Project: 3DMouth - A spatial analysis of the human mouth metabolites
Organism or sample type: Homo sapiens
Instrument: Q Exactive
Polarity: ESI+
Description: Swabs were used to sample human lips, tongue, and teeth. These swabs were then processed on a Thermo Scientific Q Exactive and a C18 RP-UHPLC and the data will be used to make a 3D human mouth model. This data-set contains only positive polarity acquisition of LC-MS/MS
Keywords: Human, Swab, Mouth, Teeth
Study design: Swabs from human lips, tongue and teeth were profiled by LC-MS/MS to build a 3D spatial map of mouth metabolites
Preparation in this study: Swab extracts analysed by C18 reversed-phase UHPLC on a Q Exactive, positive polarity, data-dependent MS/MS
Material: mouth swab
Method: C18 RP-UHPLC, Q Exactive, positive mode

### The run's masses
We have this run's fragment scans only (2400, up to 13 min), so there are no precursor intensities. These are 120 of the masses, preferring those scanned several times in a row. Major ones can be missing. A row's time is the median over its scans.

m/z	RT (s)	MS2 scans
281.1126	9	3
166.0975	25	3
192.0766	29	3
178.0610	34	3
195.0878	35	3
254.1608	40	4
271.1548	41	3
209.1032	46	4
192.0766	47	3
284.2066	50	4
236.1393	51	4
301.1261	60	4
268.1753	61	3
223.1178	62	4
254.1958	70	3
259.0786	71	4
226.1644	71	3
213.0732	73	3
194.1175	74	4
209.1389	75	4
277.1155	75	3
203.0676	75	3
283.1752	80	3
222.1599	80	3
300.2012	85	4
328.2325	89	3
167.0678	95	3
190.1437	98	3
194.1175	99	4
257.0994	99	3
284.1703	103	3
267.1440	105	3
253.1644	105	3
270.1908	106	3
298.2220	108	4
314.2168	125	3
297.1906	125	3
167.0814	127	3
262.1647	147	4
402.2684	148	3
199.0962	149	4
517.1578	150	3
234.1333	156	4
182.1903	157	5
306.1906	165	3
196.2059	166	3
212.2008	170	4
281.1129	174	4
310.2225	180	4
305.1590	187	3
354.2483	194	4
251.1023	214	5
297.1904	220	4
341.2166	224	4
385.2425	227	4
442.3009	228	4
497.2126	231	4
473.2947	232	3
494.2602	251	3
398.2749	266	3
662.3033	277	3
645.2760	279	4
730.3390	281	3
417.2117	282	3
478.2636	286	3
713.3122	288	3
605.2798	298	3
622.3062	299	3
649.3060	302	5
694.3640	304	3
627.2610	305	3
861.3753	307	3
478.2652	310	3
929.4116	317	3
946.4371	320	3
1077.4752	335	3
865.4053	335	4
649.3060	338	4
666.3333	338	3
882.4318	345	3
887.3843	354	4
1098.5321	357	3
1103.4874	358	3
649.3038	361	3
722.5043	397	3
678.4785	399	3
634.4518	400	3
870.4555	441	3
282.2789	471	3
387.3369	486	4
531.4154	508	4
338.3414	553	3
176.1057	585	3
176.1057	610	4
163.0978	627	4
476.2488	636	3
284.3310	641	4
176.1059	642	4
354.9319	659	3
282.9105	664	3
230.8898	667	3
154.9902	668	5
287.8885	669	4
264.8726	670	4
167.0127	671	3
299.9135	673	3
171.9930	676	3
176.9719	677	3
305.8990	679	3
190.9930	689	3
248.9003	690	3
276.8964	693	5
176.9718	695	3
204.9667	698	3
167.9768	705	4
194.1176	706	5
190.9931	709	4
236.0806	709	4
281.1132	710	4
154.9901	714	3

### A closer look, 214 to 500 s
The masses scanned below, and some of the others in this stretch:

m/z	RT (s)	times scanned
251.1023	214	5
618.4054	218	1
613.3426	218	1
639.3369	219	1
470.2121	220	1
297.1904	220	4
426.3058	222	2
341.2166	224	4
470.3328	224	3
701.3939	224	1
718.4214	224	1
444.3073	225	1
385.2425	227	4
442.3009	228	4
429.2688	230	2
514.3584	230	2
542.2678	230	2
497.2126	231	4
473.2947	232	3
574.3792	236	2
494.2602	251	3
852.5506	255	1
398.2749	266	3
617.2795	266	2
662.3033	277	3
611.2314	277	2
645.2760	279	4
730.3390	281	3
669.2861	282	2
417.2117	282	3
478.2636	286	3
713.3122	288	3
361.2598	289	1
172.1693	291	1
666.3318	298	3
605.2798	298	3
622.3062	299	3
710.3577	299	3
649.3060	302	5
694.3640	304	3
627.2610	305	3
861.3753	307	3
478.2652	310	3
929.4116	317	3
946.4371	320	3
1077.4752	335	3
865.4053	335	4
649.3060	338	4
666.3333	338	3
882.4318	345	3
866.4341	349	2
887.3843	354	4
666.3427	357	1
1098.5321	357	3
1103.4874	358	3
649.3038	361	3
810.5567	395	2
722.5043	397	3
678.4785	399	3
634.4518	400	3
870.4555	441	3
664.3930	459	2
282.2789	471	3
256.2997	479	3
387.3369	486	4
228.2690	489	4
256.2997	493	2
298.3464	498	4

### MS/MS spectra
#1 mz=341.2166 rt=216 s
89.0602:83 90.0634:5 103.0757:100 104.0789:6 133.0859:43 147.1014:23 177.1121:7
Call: Tentatively COCCOCCOCCOCCOCCOCCOCCO or a related isomer (C15H32O8, [M+H]+). (p = 0.52). Likely class: Organooxygen compounds.
Chance of each structure for C15H32O8 [M+H]+:
  COCCOCCOCCOCCOCCOCCOCCO, p=50%
  not listed, p=50%

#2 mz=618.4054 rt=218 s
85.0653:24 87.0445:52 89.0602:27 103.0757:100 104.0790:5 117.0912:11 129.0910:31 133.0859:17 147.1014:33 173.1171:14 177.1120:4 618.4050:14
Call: Tentatively C=CCOCCOCCOCCOCCOCCOCCOCCOCCOCCOCCOCCOCCOC (C28H56O13, [M+NH4]+). (p = 0.58). Likely class: Organooxygen compounds.
Chance of each structure for C28H56O13 [M+NH4]+:
  C=CCOCCOCCOCCOCCOCCOCCOCCOCCOCCOCCOCCOCCOC, p=58%
  COCCOCCOCCOCCOCCOCCOCCOCCOCCOCCOCCOC1CCCCO1, p=5%
  C=COCCCOCCOCCOCCOCCOCCOCCOCCOCCOCCOCCOCCOC, p=3%
  not listed, p=34%

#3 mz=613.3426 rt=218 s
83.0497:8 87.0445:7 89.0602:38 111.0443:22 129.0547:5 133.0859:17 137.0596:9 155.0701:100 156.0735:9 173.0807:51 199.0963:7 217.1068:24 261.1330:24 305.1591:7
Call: Best ion formula, uncertain: C28H53O14+. (p = 0.90)

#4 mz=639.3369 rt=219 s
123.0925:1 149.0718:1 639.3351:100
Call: Elutes with scan 2, and the two masses fit one molecule, C28H56O13, as [M+NH4]+ there and [M+K]+ here. Tentatively C=CCOCCOCCOCCOCCOCCOCCOCCOCCOCCOCCOCCOCCOC (C28H56O13, [M+K]+). (p = 0.52) Likely class: Organooxygen compounds. This ion alone may not settle the call.

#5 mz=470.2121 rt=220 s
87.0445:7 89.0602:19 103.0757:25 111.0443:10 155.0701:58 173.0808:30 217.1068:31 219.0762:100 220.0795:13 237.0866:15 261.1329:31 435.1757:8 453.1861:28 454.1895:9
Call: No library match. Tentative formulas, best first: C25H32N3O4S+, score 0.53; C19H33N3NaO9+, score 0.10. If right, neutral C25H31N3O4S, [M+H]+. Losses from the precursor: NH3 to 453.1861. Small ions: 89.0602 C4H9O2+, 87.0445 C4H7O2+. Possible markers: 89.0602 (polyethylene glycol unit).

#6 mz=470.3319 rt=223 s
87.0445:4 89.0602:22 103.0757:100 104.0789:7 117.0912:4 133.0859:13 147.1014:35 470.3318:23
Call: Best ion formula, uncertain: C22H48NO9+. This ion alone may not settle the call. (p = 0.58)

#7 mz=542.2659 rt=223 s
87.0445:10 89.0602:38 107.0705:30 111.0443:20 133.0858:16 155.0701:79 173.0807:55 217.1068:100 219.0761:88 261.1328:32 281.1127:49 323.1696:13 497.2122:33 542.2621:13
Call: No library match. Formula: undetermined. Losses from the precursor: C2H7N to 497.2122. Small ions: 107.0705 C4H11O3+, 89.0602 C4H9O2+, 87.0445 C4H7O2+. Possible markers: 89.0602 (polyethylene glycol unit).

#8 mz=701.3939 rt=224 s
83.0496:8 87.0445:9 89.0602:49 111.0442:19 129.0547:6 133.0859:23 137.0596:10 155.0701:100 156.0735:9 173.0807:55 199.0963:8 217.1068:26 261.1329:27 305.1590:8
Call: Best ion formula, uncertain: C32H61O16+. (p = 0.85)

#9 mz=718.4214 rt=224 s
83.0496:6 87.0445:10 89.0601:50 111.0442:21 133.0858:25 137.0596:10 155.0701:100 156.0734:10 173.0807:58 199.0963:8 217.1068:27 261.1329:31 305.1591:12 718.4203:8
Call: Ion C32H64NO16+, likely [M+NH4]+ of C32H60O16; structure open. (p = 0.85)

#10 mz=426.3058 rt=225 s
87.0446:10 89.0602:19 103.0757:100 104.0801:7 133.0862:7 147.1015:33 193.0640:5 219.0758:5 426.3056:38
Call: Ion C20H44NO8+, likely [M+NH4]+ of C20H40O8; structure open. (p = 0.85)

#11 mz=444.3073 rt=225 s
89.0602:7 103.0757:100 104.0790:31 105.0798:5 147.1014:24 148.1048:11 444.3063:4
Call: Ion C20H44NO9+, likely [M+NH4]+ of C20H40O9; structure open. The selected precursor is its M+2 isotope peak. (p = 0.76)

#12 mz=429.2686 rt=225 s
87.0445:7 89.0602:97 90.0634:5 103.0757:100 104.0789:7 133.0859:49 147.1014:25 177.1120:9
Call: [M+H]+ of C19H40O10, probably nonaethylene glycol monomethyl ether, COCCOCCOCCOCCOCCOCCOCCOCCOCCO. (p = 0.76). Likely class: Organooxygen compounds.
Chance of each structure for C19H40O10 [M+H]+:
  nonaethylene glycol monomethyl ether, COCCOCCOCCOCCOCCOCCOCCOCCOCCO, p=76%
  not listed, p=24%

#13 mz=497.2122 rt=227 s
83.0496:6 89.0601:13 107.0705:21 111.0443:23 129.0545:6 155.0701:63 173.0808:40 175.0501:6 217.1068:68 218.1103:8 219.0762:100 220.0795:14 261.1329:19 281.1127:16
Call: Probably not a sample metabolite as such: magnesium adduct ion, MgC17H37N4O9S+. (p = 0.82)

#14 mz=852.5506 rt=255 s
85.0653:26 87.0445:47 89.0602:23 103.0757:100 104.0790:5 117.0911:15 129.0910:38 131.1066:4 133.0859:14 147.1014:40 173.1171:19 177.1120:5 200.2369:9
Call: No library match. Formula: undetermined. Small ions: 89.0602 C4H9O2+, 87.0445 C4H7O2+. Possible markers: 89.0602 (polyethylene glycol unit).

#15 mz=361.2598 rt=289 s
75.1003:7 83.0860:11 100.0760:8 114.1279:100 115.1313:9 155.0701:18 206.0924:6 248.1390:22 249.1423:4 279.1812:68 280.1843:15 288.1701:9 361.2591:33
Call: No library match. Tentative formulas, best first: C20H33N4O2+, score 0.13. Small ions: 114.1279 C7H16N+, 83.0860 C6H11+.

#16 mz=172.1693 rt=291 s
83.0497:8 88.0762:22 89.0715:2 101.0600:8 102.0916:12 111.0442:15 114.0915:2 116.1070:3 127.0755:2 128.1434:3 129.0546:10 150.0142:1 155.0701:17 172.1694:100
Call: Ion C10H22NO+, likely [M+H]+ of C10H21NO; structure open.

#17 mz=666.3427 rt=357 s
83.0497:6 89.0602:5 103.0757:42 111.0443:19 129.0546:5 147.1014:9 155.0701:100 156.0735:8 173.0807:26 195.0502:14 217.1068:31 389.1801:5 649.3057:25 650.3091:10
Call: Ion C30H52NO15+, likely [M+NH4]+ of C30H48O15; structure open. This scan alone may not settle the call. (p = 0.73).
Chance of each structure for C30H48O15 [M+NH4]+:
  O=C1CCCCC(=O)OCCOCCOC(=O)CCCCC(=O)OCCOCCOC(=O)CCCCC(=O)OCCOCCO1 (in silico), p=15%
  not listed, p=85%

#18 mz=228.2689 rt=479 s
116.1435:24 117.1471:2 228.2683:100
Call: Ion formula C15H34N+; adduct and structure open. (p = 0.98) Likely class: Organonitrogen compounds.

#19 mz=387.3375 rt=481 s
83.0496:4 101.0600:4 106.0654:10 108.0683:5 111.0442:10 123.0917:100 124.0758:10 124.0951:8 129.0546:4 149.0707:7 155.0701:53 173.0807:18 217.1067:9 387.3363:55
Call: Ion C25H43N2O+, likely [M+H]+ of C25H42N2O; structure open. (p = 0.96) Likely class: Benzene and substituted derivatives.

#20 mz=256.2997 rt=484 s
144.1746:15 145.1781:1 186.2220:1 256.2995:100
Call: Ion formula C17H38N+; adduct and structure open. (p = 1.00) Likely class: Organonitrogen compounds.

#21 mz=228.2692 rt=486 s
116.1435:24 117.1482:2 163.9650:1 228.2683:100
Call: Ion formula C15H34N+; adduct and structure open. (p = 0.98) Likely class: Organonitrogen compounds.

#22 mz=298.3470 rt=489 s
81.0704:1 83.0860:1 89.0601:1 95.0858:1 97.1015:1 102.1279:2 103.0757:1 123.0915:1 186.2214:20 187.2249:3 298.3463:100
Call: Ion formula C20H44N+; adduct and structure open. (p = 0.97) Likely class: Organonitrogen compounds.

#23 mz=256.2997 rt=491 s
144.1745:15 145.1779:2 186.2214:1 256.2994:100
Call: Ion formula C17H38N+; adduct and structure open. (p = 1.00) Likely class: Organonitrogen compounds.

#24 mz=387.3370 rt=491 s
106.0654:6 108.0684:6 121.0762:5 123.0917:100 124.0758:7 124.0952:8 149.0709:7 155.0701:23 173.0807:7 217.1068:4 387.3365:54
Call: Ion C25H43N2O+, likely [M+H]+ of C25H42N2O; structure open. (p = 0.96) Likely class: Benzene and substituted derivatives.

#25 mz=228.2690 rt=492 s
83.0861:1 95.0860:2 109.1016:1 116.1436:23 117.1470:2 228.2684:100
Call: Ion formula C15H34N+; adduct and structure open. (p = 0.98) Likely class: Organonitrogen compounds.

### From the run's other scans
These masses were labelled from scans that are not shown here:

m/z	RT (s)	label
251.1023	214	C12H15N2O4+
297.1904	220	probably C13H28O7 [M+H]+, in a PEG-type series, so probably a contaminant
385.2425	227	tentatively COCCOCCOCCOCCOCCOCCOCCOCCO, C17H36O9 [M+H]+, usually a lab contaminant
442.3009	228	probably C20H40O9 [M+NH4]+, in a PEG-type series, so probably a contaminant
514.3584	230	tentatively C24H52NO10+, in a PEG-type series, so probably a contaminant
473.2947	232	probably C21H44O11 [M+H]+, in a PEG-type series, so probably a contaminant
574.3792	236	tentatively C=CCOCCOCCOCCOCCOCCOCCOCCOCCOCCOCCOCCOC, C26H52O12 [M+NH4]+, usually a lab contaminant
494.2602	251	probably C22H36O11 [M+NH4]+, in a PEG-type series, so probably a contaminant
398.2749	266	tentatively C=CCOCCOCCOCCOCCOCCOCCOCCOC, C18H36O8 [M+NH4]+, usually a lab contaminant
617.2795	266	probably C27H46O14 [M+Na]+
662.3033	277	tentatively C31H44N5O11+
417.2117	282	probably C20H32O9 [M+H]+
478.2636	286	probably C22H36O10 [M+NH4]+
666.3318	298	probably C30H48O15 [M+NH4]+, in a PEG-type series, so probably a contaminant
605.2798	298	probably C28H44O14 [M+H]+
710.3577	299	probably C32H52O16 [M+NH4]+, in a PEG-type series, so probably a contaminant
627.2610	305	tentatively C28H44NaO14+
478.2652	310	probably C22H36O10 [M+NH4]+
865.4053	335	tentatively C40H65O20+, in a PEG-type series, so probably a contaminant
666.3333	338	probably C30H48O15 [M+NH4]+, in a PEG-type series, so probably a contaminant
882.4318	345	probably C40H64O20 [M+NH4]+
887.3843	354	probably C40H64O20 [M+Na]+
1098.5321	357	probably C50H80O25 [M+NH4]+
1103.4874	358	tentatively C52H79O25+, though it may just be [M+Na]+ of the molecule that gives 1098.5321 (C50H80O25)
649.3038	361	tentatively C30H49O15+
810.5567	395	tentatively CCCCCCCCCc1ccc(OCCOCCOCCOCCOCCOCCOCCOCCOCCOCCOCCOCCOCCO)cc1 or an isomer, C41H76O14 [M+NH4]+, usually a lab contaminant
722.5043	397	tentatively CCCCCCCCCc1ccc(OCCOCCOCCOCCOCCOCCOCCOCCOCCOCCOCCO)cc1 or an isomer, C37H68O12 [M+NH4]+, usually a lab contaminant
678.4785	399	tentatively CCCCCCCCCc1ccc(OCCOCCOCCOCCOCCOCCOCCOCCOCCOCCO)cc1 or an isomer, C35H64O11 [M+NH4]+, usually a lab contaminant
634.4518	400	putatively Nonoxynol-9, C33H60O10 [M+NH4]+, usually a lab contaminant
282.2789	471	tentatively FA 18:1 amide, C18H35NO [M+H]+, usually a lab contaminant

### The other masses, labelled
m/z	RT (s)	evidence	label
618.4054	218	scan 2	tentatively C=CCOCCOCCOCCOCCOCCOCCOCCOCCOCCOCCOCCOCCOC, C28H56O13 [M+NH4]+, usually a lab contaminant
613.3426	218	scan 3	tentatively C28H53O14+, in a PEG-type series, so probably a contaminant
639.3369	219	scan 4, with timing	probably [M+K]+ of the molecule that gives 618.4054 (tentatively C=CCOCCOCCOCCOCCOCCOCCOCCOCCOCCOCCOCCOCCOC), usually a lab contaminant
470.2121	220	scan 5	not assigned
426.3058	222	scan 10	probably C20H40O8 [M+NH4]+, in a PEG-type series, so probably a contaminant
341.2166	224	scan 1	tentatively COCCOCCOCCOCCOCCOCCOCCO or an isomer, C15H32O8 [M+H]+, usually a lab contaminant
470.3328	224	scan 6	tentatively C22H48NO9+, in a PEG-type series, so probably a contaminant
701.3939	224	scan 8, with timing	probably [M+H]+ of the molecule that gives 718.4214 (C32H60O16), in a PEG-type series, so probably a contaminant
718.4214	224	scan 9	probably C32H60O16 [M+NH4]+, in a PEG-type series, so probably a contaminant
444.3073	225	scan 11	perhaps an isotope peak of C20H44NO9+
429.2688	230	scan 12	likely nonaethylene glycol monomethyl ether, C19H40O10 [M+H]+, usually a lab contaminant
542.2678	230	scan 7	not assigned
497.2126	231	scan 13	probably a magnesium adduct ion
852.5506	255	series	probably a PEG-type polymer or detergent, in a series 44.026 Da apart in neutral mass
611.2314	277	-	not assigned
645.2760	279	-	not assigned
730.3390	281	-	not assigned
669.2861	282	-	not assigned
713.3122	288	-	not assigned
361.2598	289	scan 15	not assigned
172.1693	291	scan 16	probably C10H21NO [M+H]+
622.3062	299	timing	probably [M+NH4]+ of the molecule that gives 605.2798 (C28H44O14)
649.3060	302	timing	probably [M+H]+ of the molecule that gives 666.3318 (C30H48O15), in a PEG-type series, so probably a contaminant
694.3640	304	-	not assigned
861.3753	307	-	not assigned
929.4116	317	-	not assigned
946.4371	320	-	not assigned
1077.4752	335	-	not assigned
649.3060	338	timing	probably [M+H]+ of the molecule that gives 666.3333 (C30H48O15), in a PEG-type series, so probably a contaminant
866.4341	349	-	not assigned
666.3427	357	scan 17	probably C30H48O15 [M+NH4]+
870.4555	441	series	probably a PEG-type polymer or detergent, in a series 44.026 Da apart in neutral mass
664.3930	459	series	probably a PEG-type polymer or detergent, in a series 44.026 Da apart in neutral mass
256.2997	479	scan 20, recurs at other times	C17H38N+ (perhaps background, or a peak's tail)
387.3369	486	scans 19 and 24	probably C25H42N2O [M+H]+
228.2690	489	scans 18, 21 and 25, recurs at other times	C15H34N+ (perhaps background, or a peak's tail)
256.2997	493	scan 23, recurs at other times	C17H38N+ (perhaps background, or a peak's tail)
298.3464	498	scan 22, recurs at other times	C20H44N+ (perhaps background, or a peak's tail)

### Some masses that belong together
- At 218 s, 2 masses probably come from one molecule, tentatively C=CCOCCOCCOCCOCCOCCOCCOCCOCCOCCOCCOCCOCCOC (C28H56O13), usually a lab contaminant: 618.4054 [M+NH4]+ and 639.3369 [M+K]+.
- At 224 s, 2 masses probably come from one molecule, C32H60O16, in a PEG-type series, so probably a contaminant: 718.4214 [M+NH4]+ and 701.3939 [M+H]+.
- At 298 s, 2 masses probably come from one molecule, C30H48O15, in a PEG-type series, so probably a contaminant: 666.3318 [M+NH4]+ and 649.3060 [M+H]+.
- At 298 s, 2 masses probably come from one molecule, C28H44O14: 605.2798 [M+H]+ and 622.3062 [M+NH4]+.
- At 338 s, 2 masses probably come from one molecule, C30H48O15, in a PEG-type series, so probably a contaminant: 666.3333 [M+NH4]+ and 649.3060 [M+H]+.